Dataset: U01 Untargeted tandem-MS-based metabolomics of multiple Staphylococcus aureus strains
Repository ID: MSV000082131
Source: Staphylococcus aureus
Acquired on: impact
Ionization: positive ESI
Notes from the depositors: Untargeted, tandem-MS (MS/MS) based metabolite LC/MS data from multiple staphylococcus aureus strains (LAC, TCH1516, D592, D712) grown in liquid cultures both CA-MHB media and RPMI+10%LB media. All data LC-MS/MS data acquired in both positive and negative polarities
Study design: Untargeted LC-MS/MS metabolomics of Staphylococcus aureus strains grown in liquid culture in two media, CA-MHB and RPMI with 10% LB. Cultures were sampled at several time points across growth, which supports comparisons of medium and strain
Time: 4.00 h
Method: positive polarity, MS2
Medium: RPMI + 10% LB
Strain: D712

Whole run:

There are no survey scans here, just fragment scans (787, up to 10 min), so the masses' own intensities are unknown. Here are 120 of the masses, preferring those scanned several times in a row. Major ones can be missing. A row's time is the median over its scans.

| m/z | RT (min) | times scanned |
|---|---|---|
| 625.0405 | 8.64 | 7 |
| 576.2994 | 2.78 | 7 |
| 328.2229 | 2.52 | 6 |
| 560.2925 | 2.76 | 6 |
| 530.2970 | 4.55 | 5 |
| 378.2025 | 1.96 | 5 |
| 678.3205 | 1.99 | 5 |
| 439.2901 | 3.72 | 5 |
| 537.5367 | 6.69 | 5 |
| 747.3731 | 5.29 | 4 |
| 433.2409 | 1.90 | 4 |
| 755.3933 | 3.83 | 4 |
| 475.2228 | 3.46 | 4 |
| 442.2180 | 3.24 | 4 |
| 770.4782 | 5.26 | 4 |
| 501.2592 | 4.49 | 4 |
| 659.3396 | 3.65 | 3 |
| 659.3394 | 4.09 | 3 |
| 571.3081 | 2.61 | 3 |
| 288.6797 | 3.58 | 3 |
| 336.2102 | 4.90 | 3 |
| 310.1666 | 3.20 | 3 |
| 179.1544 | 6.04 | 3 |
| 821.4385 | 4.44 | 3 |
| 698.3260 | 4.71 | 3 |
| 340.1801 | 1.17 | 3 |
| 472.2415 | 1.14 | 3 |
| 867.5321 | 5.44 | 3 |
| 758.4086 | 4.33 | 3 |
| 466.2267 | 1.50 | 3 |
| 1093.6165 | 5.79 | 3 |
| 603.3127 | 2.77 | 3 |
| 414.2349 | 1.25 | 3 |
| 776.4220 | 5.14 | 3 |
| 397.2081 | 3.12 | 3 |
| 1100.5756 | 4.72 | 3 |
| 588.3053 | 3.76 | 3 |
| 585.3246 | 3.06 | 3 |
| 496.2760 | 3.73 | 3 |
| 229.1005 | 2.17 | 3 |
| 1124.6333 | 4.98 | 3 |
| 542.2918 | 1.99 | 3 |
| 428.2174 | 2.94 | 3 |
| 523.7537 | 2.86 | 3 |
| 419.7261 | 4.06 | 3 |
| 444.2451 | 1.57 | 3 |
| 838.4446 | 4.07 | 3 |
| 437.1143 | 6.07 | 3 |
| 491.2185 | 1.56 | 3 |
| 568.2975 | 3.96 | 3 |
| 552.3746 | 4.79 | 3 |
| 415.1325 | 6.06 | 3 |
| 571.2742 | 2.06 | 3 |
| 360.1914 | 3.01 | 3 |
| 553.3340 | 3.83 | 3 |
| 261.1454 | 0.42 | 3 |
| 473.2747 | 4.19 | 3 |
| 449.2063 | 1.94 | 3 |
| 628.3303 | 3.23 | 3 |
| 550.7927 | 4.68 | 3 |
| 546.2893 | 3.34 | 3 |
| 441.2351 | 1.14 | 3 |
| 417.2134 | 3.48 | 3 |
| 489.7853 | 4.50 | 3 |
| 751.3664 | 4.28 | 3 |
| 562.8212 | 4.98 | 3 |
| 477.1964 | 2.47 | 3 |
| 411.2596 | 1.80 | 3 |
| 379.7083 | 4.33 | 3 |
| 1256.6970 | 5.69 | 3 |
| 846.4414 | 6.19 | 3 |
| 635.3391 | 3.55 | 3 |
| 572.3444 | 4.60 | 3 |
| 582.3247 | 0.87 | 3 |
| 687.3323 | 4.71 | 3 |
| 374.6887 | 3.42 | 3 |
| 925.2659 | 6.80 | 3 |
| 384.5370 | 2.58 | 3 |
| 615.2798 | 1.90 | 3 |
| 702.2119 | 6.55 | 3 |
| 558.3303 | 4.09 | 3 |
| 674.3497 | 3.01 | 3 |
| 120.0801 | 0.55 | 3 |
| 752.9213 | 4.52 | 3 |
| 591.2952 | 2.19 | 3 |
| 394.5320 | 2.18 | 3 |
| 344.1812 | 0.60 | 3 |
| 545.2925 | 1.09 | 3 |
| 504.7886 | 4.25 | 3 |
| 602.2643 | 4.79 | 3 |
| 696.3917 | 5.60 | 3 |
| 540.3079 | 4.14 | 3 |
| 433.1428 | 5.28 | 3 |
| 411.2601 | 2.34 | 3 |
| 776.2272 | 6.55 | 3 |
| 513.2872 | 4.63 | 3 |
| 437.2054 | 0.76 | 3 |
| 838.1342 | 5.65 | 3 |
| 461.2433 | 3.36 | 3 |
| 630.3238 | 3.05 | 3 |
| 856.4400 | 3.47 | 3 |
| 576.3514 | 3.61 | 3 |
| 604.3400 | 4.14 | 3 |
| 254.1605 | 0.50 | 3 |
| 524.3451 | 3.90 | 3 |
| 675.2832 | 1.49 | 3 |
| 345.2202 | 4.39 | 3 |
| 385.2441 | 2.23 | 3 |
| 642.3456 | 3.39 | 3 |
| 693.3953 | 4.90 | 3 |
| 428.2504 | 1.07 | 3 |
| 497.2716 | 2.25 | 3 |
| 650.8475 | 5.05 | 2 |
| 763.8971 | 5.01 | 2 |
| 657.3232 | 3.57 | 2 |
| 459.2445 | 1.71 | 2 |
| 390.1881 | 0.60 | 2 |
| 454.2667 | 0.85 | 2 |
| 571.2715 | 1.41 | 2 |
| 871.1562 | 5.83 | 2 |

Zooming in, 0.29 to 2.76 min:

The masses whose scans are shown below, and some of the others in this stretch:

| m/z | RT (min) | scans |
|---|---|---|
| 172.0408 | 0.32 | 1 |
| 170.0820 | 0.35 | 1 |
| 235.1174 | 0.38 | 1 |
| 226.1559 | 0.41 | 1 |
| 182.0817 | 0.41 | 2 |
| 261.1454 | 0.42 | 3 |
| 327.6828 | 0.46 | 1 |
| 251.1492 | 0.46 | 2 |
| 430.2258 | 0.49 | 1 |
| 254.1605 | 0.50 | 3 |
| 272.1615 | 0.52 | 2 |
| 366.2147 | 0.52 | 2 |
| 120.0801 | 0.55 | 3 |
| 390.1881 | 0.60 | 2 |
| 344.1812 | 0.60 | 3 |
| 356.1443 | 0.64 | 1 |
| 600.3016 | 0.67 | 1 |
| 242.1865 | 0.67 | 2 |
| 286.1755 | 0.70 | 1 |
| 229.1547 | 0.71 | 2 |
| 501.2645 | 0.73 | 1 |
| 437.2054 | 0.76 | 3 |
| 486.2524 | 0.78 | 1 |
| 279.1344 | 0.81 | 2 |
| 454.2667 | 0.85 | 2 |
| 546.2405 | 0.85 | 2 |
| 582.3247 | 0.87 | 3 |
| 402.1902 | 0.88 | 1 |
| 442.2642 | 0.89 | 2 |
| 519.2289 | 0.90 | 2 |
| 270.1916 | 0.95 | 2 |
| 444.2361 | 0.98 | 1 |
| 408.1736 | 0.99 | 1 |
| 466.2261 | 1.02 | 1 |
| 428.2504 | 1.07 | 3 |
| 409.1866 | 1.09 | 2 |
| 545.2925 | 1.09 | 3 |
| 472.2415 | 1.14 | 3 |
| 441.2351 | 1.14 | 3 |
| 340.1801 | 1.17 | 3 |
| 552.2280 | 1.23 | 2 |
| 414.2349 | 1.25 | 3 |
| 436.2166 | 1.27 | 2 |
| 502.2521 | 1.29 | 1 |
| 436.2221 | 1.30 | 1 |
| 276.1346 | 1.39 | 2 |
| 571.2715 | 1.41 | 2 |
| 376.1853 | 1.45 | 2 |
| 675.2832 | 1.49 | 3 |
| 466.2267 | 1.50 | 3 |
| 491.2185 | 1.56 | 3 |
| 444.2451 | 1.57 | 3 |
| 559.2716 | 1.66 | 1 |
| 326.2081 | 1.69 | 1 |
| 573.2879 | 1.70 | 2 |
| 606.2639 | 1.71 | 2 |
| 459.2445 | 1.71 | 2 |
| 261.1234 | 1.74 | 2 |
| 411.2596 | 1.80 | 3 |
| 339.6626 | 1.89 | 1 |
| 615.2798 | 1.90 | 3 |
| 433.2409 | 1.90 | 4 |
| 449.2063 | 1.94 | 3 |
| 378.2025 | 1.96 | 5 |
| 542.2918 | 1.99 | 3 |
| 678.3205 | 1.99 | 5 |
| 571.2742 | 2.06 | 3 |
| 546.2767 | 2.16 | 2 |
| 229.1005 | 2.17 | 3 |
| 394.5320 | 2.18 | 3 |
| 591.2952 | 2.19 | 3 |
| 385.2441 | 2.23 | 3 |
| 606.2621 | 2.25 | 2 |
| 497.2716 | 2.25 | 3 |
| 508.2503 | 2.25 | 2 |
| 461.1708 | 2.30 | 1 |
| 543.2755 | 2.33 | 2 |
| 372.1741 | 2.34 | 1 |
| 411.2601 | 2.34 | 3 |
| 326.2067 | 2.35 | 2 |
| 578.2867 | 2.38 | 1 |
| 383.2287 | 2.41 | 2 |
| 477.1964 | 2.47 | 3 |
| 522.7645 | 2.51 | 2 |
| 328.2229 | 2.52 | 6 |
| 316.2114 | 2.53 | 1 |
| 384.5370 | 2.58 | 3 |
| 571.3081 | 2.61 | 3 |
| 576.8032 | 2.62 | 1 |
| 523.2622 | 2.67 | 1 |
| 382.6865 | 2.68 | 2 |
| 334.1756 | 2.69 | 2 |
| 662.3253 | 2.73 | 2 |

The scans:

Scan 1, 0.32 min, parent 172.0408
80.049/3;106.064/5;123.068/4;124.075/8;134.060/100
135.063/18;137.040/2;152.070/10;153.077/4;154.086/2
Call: Ion formula probably C5H11NNaO2S+. This ion alone may not settle the call. Much of the strong signal is not assigned to this ion.

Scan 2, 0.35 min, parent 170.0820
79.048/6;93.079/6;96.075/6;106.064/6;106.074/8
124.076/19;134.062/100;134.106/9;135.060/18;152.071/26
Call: The ion is C8H12NO3+. This scan alone may not settle the call.

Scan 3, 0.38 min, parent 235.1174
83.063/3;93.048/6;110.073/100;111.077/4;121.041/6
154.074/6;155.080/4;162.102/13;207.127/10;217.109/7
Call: [M+H]+ of C11H14N4O2, probably Cyclo(his-pro), O=C1C(Cc2cnc[nH]2)N=C(O)C2CCCN12. Likely class: Carboxylic acids and derivatives.
Structure candidates for C11H14N4O2 [M+H]+, most likely first:
- Cyclo(his-pro), O=C1C(Cc2cnc[nH]2)N=C(O)C2CCCN12: 0.84
- none of these: 0.16
Peak formulas, by exact mass:
- 217.109 C11H13N4O+ (H2O lost)
- 162.102 C9H12N3+ (C2H3NO2 lost)

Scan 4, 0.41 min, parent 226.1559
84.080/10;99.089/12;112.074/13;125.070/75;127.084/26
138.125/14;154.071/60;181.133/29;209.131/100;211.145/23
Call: Ion formula probably C11H20N3O2+. This spectrum alone may not be enough to confirm it.

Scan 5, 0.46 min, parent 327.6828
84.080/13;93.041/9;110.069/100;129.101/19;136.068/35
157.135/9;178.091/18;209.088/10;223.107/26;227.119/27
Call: Fragments with one fitting formula: 84.080 C5H10N+.

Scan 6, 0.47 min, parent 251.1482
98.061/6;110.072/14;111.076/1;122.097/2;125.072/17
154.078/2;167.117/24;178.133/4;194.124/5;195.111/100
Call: Likely formula C12H18N4O2 ([M+H]+, ion C12H19N4O2+). Likely class: Carboxylic acids and derivatives.
Structure candidates for C12H18N4O2 [M+H]+, most likely first:
- Cyclo(histidyl-leucyl), CC(C)CC1NC(=O)C(Cc2cnc[nH]2)NC1=O: 0.37
- none of these: 0.63
Peak formulas, by exact mass:
- 195.111 C10H15N2O2+ (C2H4N2 lost)
- 167.117 C9H15N2O+ (C3H4N2O lost)
- 98.061 C5H8NO+

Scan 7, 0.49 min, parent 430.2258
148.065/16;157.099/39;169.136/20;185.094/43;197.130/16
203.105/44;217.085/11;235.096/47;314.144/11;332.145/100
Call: Ion formula probably C18H32N5O7+.
Peak formulas, by exact mass:
- 332.145 C13H22N3O7+ (C5H10N2 lost)
- 314.144 C12H20N5O5+
- 217.085 C13H13O3+
- 203.105 C13H15O2+
- 157.099 C12H13+

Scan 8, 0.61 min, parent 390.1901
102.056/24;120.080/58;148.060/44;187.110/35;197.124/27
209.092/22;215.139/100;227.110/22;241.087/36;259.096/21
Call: Likely formula C16H27N3O8 ([M+H]+, ion C16H28N3O8+). This scan alone may not settle the call.
Peak formulas, by exact mass:
- 259.096 C15H15O4+
- 215.139 C10H19N2O3+
- 209.092 C10H13N2O3+
- 148.060 C5H10NO4+
- 120.080 C8H10N+

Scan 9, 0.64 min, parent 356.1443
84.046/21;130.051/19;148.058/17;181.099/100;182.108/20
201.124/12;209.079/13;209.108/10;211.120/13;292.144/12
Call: Likely formula C15H21N3O7 ([M+H]+, ion C15H22N3O7+). This scan alone may not settle the call.
Peak formulas, by exact mass:
- 209.079 C11H13O4+
- 201.124 C9H17N2O3+
- 181.099 C14H13+
- 148.058 C5H10NO4+
- 130.051 C5H8NO3+

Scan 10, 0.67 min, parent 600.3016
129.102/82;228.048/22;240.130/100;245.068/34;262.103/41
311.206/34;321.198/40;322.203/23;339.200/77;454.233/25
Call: Likely formula C25H41N7O10 ([M+H]+, ion C25H42N7O10+).
Peak formulas, by exact mass:
- 322.203 C19H24N5+
- 321.198 C14H29N2O6+
- 240.130 C6H18N5O5+
- 129.102 C6H13N2O+

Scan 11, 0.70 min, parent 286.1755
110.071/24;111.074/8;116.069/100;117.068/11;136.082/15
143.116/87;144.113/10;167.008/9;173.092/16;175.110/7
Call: Likely formula C13H23N3O4 ([M+H]+, ion C13H24N3O4+). Likely class: Carboxylic acids and derivatives.
Structure candidates for C13H23N3O4 [M+H]+, most likely first:
- Gly-Leu-Pro, CC(C)CC(NC(=O)CN)C(=O)N1CCCC1C(=O)O: 0.10
- CC(C)CC(N)C(=O)NCC(=O)N1CCCC1C(=O)O: 0.10
- Ala-Val-Pro, CC(N)C(=O)NC(C(=O)N1CCCC1C(=O)O)C(C)C: 0.08
- Ile-Gly-Pro, CCC(C)C(N)C(=O)NCC(=O)N1CCCC1C(=O)O: 0.08
- Gly-Ile-Pro, CCC(C)C(NC(=O)CN)C(=O)N1CCCC1C(=O)O: 0.07
- none of these: 0.57
Peak formulas, by exact mass:
- 175.110 C12H15O+
- 173.092 C7H13N2O3+
- 144.113 C6H14N3O+
- 143.116 C7H15N2O+
- 117.068 C9H9+
- 116.069 C5H10NO2+
- 110.071 C5H8N3+

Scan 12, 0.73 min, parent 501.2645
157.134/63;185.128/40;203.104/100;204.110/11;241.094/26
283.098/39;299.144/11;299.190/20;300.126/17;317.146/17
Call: Likely formula C21H36N6O8 ([M+H]+, ion C21H37N6O8+). Likely class: Polypeptides. This scan alone may not settle the call.
Structure candidates for C21H36N6O8 [M+H]+, most likely first:
- CC(C)CC(NC(=O)C(C)N)C(=O)NC(CC(N)=O)C(=O)N1CCCC1C(=O)NC(CO)C(=O)O (in silico): 0.06
- CCC(C)C(NC(=O)C(C)N)C(=O)NC(CC(N)=O)C(=O)N1CCCC1C(=O)NC(CO)C(=O)O (in silico): 0.04
- none of these: 0.90
Peak formulas, by exact mass:
- 317.146 C12H21N4O6+
- 299.190 C10H27N4O6+
- 283.098 C6H15N6O7+
- 185.128 C9H17N2O2+
- 157.134 C8H17N2O+

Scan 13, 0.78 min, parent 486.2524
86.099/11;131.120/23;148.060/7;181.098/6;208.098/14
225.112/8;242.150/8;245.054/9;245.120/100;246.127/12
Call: Likely formula C21H35N5O8 ([M+H]+, ion C21H36N5O8+). This scan alone may not settle the call.
Structure candidates for C21H35N5O8 [M+H]+, most likely first:
- CC(C)CC(N)C(=O)NC(CCC(N)=O)C(=O)N1CCCC1C(=O)NC(CCC(=O)O)C(=O)O (in silico): 0.08
- CCC(C)C(N)C(=O)NC(CCC(N)=O)C(=O)N1CCCC1C(=O)NC(CCC(=O)O)C(=O)O (in silico): 0.05
- none of these: 0.87
Peak formulas, by exact mass:
- 246.127 C18H16N+
- 245.054 C12H9N2O4+
- 181.098 C9H13N2O2+

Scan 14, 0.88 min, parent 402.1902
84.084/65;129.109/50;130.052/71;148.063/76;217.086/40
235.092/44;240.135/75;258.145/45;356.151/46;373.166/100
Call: Mass differences fit C6H10O5 to 240.135.

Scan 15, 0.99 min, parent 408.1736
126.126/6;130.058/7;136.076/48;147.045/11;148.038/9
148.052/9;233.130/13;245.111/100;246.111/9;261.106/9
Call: [M+H]+ of C19H25N3O7; a weak lead is Tyr-Pro-Glu, NC(Cc1ccc(O)cc1)C(=O)N1CCCC1C(=O)NC(CCC(=O)O)C(=O)O or something close to it. This scan alone may not settle the call.
Peak formulas, by exact mass:
- 261.106 C10H17N2O6+
- 246.111 C14H16NO3+
- 245.111 C10H17N2O5+
- 233.130 C18H17+
- 148.038 C8H6NO2+
- 147.045 C9H7O2+
- 136.076 C8H10NO+
- 126.126 C8H16N+

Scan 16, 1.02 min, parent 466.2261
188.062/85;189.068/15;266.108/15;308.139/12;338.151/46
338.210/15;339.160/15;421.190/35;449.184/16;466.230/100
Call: Not annotated.

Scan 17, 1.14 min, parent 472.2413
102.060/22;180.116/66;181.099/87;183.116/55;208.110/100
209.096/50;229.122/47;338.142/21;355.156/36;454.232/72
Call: Ion formula probably C20H34N5O8+.
Structure candidates for C20H33N5O8 [M+H]+, most likely first:
- CC(C)C(NC(=O)C(CCC(=O)O)NC(=O)C1CCCN1C(=O)C(N)CCC(N)=O)C(=O)O (in silico): 0.13
- CC(C)C(NC(=O)C(CCC(=O)O)NC(=O)C(CCC(N)=O)NC(=O)C1CCCN1)C(=O)O (in silico): 0.03
- none of these: 0.84
Peak formulas, by exact mass:
- 229.122 C15H17O2+
- 209.096 C15H13O+
- 208.110 C15H14N+
- 183.116 C14H15+
- 181.099 C14H13+

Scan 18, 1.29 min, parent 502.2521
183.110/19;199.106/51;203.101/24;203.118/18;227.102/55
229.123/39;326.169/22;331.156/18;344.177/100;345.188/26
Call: Likely formula C21H35N5O9 ([M+H]+, ion C21H36N5O9+). This scan alone may not settle the call.
Peak formulas, by exact mass:
- 326.169 C15H24N3O5+
- 227.102 C10H15N2O4+
- 203.118 C12H15N2O+
- 203.101 C8H15N2O4+
- 199.106 C9H15N2O3+

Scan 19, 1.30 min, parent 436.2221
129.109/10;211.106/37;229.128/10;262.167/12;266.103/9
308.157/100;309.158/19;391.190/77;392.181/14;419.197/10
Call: Candidate ion formulas, none certain: C22H34N3O4S+ 0.13.

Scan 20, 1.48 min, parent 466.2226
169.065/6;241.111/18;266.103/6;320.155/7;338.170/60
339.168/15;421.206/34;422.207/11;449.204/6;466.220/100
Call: Candidate ion formulas, none certain: C24H36NO6S+ 0.12.

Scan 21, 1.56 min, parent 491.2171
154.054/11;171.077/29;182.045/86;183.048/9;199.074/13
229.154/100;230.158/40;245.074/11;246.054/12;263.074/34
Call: Likely formula C20H34N4O8S ([M+H]+, ion C20H35N4O8S+). This scan alone may not settle the call.
Peak formulas, by exact mass:
- 229.154 C11H21N2O3+
- 182.045 C8H8NO4+
- 171.077 C7H11N2O3+

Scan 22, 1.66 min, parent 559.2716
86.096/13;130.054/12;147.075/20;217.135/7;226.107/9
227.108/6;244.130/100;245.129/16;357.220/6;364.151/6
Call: Likely formula C23H38N6O10 ([M+H]+, ion C23H39N6O10+). Likely class: Polypeptides. This scan alone may not settle the call.
Peak formulas, by exact mass:
- 147.075 C5H11N2O3+
- 86.096 C5H12N+

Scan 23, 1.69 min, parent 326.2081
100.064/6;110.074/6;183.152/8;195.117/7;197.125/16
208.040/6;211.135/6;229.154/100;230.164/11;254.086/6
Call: Likely formula C16H27N3O4 ([M+H]+, ion C16H28N3O4+). This scan alone may not settle the call.
Structure candidates for C16H27N3O4 [M+H]+, most likely first:
- Pro-Pro-Ile, CCC(C)C(NC(=O)C1CCCN1C(=O)C1CCCN1)C(=O)O: 0.10
- CC(C)C(NC(=O)C1CCN(C(=O)C2CCCN2)CC1)C(=O)O: 0.06
- Pro-Pro-Leu, CC(C)CC(NC(=O)C1CCCN1C(=O)C1CCCN1)C(=O)O: 0.03
- none of these: 0.81
Peak formulas, by exact mass:
- 230.164 C14H20N3+
- 229.154 C11H21N2O3+ (C5H7NO lost)
- 195.117 C15H15+

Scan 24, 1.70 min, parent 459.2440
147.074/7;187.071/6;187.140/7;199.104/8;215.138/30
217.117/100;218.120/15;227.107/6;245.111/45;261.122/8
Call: Likely formula C20H34N4O8 ([M+H]+, ion C20H35N4O8+). Likely class: Polypeptides. This scan alone may not settle the call.
Structure candidates for C20H34N4O8 [M+H]+, most likely first:
- CCC(C)C(NC(=O)C(N)CCC(=O)O)C(=O)N1CCCC1C(=O)NC(C(=O)O)C(C)O (in silico): 0.08
- CC(C)CC(NC(=O)C(N)CCC(=O)O)C(=O)N1CCCC1C(=O)NC(C(=O)O)C(C)O (in silico): 0.05
- none of these: 0.87
Peak formulas, by exact mass:
- 245.111 C10H17N2O5+
- 227.107 C15H15O2+
- 217.117 C9H17N2O4+
- 215.138 C10H19N2O3+
- 199.104 C4H15N4O5+
- 187.071 C7H11N2O4+

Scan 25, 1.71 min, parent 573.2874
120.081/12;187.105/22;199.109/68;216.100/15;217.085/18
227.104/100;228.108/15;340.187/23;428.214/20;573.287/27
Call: Likely formula C24H40N6O10 ([M+H]+, ion C24H41N6O10+).
Peak formulas, by exact mass:
- 573.287 C24H41N6O10+ precursor
- 217.085 C13H13O3+
- 216.100 C13H14NO2+
- 120.081 C8H10N+

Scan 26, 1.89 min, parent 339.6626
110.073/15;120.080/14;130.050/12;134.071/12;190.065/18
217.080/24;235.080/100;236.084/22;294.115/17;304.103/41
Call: Fragments with one fitting formula: 120.080 C8H10N+.

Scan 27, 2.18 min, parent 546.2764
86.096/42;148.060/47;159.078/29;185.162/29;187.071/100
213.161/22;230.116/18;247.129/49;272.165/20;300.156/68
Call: Ion formula probably C23H40N5O10+.
Structure candidates for C23H39N5O10 [M+H]+, most likely first:
- CCC(C)C(NC(=O)C(CCC(=O)O)NC(=O)CN)C(=O)NC(CC(=O)O)C(=O)NC(CC(C)C)C(=O)O: 0.09
- CCC(C)C(N)C(=O)NC(C)C(=O)NC(CC(=O)O)C(=O)NC(CC(C)C)C(=O)NC(CC(=O)O)C(=O)O: 0.08
- none of these: 0.83
Peak formulas, by exact mass:
- 272.165 C17H22NO2+
- 247.129 C10H19N2O5+
- 230.116 C14H16NO2+
- 213.161 C16H21+
- 187.071 C7H11N2O4+
- 86.096 C5H12N+

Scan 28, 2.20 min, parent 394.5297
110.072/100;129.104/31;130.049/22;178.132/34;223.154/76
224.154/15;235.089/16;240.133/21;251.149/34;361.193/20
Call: No annotation.

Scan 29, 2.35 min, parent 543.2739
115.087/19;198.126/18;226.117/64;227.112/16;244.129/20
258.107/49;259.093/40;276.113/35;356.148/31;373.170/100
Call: Likely formula C23H38N6O9 ([M+H]+, ion C23H39N6O9+). This scan alone may not settle the call.
Peak formulas, by exact mass:
- 373.170 C15H25N4O7+
- 356.148 C20H22NO5+
- 258.107 C10H16N3O5+
- 226.117 C10H16N3O3+
- 198.126 C14H16N+
- 115.087 C5H11N2O+

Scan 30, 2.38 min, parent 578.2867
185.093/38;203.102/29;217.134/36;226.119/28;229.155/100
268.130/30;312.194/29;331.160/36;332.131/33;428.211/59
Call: Ion formula probably C24H44N5O9S+. This scan alone may not settle the call.
Peak formulas, by exact mass:
- 332.131 C14H22NO8+
- 331.160 C13H23N4O6+
- 229.155 C11H21N2O3+
- 203.102 C8H15N2O4+
- 185.093 C8H13N2O3+

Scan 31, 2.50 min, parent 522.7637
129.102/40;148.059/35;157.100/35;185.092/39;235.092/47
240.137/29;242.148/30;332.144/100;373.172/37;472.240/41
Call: Unassigned.

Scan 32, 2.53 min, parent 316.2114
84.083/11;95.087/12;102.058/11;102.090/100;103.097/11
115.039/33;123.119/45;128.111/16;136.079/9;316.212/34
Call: Ion formula probably C16H30NO5+.
Structure candidates for C16H29NO5 [M+H]+, most likely first:
- COC(=O)CCC(=O)OCCN1C(C)(C)CC(O)CC1(C)C: 0.38
- none of these: 0.62
Peak formulas, by exact mass:
- 316.212 C16H30NO5+ precursor
- 115.039 C5H7O3+
- 102.090 C5H12NO+

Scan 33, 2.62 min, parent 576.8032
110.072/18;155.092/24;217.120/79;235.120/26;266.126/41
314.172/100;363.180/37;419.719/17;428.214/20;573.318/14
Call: Unassigned.

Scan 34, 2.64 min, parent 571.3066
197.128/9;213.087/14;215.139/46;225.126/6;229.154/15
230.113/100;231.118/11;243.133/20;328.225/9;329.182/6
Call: [M+H]+ of C25H42N6O9; a weak lead is CCC(C)C(NC(=O)C(N)CCC(=O)O)C(=O)NC(C(=O)N1CCCC1C(=O)NC(CC(N)=O)C(=O)O)C(C)C or something close to it.
Structure candidates for C25H42N6O9 [M+H]+, most likely first:
- CCC(C)C(NC(=O)C(N)CCC(=O)O)C(=O)NC(C(=O)N1CCCC1C(=O)NC(CC(N)=O)C(=O)O)C(C)C: 0.18
- none of these: 0.82
Peak formulas, by exact mass:
- 328.225 C21H30NO2+
- 230.113 C9H16N3O4+
- 229.154 C11H21N2O3+
- 225.126 C16H17O+
- 215.139 C10H19N2O3+
- 197.128 C10H17N2O2+

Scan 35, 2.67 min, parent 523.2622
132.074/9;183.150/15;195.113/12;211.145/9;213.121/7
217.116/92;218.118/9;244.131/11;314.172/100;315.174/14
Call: Unknown.

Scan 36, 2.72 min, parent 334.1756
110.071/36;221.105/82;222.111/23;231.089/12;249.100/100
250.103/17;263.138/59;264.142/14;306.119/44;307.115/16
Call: [M+H]+ of C17H23N3O4; a weak lead is Ala-Pro-Phe, CC(N)C(=O)N1CCCC1C(=O)NC(Cc1ccccc1)C(=O)O or something close to it.
Peak formulas, by exact mass:
- 263.138 C14H19N2O3+ (C3H5NO lost)
- 249.100 C16H13N2O+
- 231.089 C16H11N2+
- 221.105 C15H13N2+
- 110.071 C5H8N3+

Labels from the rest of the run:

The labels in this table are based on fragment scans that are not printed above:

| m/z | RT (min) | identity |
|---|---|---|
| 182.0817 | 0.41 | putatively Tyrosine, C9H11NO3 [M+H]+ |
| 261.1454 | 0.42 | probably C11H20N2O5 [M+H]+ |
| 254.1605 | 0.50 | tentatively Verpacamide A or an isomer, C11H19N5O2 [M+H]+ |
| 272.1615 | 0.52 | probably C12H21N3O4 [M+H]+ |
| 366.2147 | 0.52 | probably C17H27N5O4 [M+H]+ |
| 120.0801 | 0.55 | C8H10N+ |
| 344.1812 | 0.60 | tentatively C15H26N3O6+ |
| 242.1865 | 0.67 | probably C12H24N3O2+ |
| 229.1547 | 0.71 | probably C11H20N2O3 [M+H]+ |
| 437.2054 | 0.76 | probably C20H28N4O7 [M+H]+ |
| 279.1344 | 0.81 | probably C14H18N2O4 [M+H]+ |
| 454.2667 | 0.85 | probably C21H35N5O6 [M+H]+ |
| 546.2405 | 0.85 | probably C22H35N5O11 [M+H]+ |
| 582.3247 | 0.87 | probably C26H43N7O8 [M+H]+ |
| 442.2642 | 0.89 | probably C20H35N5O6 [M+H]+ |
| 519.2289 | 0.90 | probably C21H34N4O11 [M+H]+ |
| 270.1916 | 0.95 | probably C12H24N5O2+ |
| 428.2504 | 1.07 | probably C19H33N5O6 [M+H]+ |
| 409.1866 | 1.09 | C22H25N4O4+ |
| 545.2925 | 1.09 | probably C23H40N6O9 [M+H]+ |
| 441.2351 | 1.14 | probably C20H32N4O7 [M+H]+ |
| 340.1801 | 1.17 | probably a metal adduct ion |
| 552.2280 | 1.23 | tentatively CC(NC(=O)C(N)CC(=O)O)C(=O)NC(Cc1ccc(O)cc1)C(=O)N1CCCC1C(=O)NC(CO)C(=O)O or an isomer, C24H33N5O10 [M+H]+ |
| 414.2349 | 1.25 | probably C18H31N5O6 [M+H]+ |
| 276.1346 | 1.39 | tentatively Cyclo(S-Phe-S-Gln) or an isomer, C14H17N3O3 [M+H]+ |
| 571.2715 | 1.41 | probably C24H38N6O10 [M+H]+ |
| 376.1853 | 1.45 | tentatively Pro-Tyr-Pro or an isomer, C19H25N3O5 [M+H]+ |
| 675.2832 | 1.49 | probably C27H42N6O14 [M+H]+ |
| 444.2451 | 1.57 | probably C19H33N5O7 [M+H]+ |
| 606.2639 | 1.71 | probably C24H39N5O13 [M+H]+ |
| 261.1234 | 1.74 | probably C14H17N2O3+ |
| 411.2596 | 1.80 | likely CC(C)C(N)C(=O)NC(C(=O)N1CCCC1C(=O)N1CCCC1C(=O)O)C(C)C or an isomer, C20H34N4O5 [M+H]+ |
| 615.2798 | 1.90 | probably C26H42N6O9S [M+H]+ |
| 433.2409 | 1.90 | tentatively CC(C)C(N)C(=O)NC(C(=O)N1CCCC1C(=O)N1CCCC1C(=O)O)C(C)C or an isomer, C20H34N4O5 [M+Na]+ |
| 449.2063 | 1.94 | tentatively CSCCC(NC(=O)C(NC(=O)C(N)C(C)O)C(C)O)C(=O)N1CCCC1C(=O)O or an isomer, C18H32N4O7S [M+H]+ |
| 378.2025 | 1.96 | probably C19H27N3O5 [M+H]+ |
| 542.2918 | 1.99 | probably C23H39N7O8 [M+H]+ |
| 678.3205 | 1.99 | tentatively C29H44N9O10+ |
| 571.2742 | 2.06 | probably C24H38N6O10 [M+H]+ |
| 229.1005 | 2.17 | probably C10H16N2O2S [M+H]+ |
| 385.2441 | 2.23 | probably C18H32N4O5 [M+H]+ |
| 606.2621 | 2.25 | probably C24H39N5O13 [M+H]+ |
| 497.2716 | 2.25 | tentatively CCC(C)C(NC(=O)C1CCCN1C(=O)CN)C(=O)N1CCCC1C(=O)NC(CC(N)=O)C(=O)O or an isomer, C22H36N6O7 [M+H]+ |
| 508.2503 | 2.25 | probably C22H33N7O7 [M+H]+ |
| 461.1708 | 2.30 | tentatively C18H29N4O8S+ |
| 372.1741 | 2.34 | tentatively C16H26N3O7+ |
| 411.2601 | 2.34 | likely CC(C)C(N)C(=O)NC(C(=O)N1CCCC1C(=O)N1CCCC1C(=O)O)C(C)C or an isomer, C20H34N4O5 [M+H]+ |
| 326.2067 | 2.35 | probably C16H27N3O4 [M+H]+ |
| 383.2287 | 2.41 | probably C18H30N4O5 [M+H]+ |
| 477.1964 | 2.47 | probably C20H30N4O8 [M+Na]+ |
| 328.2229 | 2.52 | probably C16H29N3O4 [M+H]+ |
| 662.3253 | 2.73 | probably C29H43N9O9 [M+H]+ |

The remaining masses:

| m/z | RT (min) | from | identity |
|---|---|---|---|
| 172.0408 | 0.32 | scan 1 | tentatively C5H11NNaO2S+ (the spectrum may be mixed) |
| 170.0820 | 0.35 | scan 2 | probably C8H12NO3+ |
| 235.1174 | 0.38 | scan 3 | likely Cyclo(his-pro), C11H14N4O2 [M+H]+ |
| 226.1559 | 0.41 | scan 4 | tentatively C11H20N3O2+ |
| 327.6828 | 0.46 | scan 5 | not assigned |
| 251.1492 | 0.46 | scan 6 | probably C12H18N4O2 [M+H]+ |
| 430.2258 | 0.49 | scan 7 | tentatively C18H32N5O7+ |
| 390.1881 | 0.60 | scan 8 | probably C16H27N3O8 [M+H]+ |
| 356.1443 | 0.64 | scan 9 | probably C15H21N3O7 [M+H]+ |
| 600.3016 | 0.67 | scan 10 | probably C25H41N7O10 [M+H]+ |
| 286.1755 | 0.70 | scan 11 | probably C13H23N3O4 [M+H]+ |
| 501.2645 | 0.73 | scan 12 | probably C21H36N6O8 [M+H]+ |
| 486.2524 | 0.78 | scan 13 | probably C21H35N5O8 [M+H]+ |
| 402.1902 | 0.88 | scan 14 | not assigned |
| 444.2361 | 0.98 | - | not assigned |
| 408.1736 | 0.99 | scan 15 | tentatively Tyr-Pro-Glu or an isomer, C19H25N3O7 [M+H]+ |
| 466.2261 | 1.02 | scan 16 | not assigned |
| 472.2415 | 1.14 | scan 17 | tentatively C20H34N5O8+ |
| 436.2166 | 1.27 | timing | probably [M+Na]+ of the molecule that gives 414.2349 (C18H31N5O6) |
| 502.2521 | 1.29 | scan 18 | probably C21H35N5O9 [M+H]+ |
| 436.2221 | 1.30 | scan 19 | not assigned |
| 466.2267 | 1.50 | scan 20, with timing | probably [M+Na]+ of the molecule that gives 444.2451 (C19H33N5O7) |
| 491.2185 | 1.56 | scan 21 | probably C20H34N4O8S [M+H]+ |
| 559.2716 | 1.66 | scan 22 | probably C23H38N6O10 [M+H]+ |
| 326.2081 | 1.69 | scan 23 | probably C16H27N3O4 [M+H]+ |
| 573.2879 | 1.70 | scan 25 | probably C24H40N6O10 [M+H]+ |
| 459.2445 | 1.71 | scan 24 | probably C20H34N4O8 [M+H]+ |
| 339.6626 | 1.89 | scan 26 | not assigned |
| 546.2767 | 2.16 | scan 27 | tentatively C23H40N5O10+ |
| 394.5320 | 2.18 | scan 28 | not assigned |
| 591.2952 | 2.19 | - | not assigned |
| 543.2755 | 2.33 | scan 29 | probably C23H38N6O9 [M+H]+ |
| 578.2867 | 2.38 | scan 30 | tentatively C24H44N5O9S+ |
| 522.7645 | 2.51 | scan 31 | not assigned |
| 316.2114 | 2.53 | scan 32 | tentatively C16H30NO5+ |
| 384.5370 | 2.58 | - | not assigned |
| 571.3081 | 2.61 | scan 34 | tentatively CCC(C)C(NC(=O)C(N)CCC(=O)O)C(=O)NC(C(=O)N1CCCC1C(=O)NC(CC(N)=O)C(=O)O)C(C)C or an isomer, C25H42N6O9 [M+H]+ |
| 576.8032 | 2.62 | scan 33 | not assigned |
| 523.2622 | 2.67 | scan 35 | not assigned |
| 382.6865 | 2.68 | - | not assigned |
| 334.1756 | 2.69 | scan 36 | tentatively Ala-Pro-Phe or an isomer, C17H23N3O4 [M+H]+ |

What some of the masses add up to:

- At 1.25 min, 2 masses probably come from one molecule, C18H31N5O6: 414.2349 [M+H]+ and 436.2166 [M+Na]+.
- At 1.57 min, 2 masses probably come from one molecule, C19H33N5O7: 444.2451 [M+H]+ and 466.2267 [M+Na]+.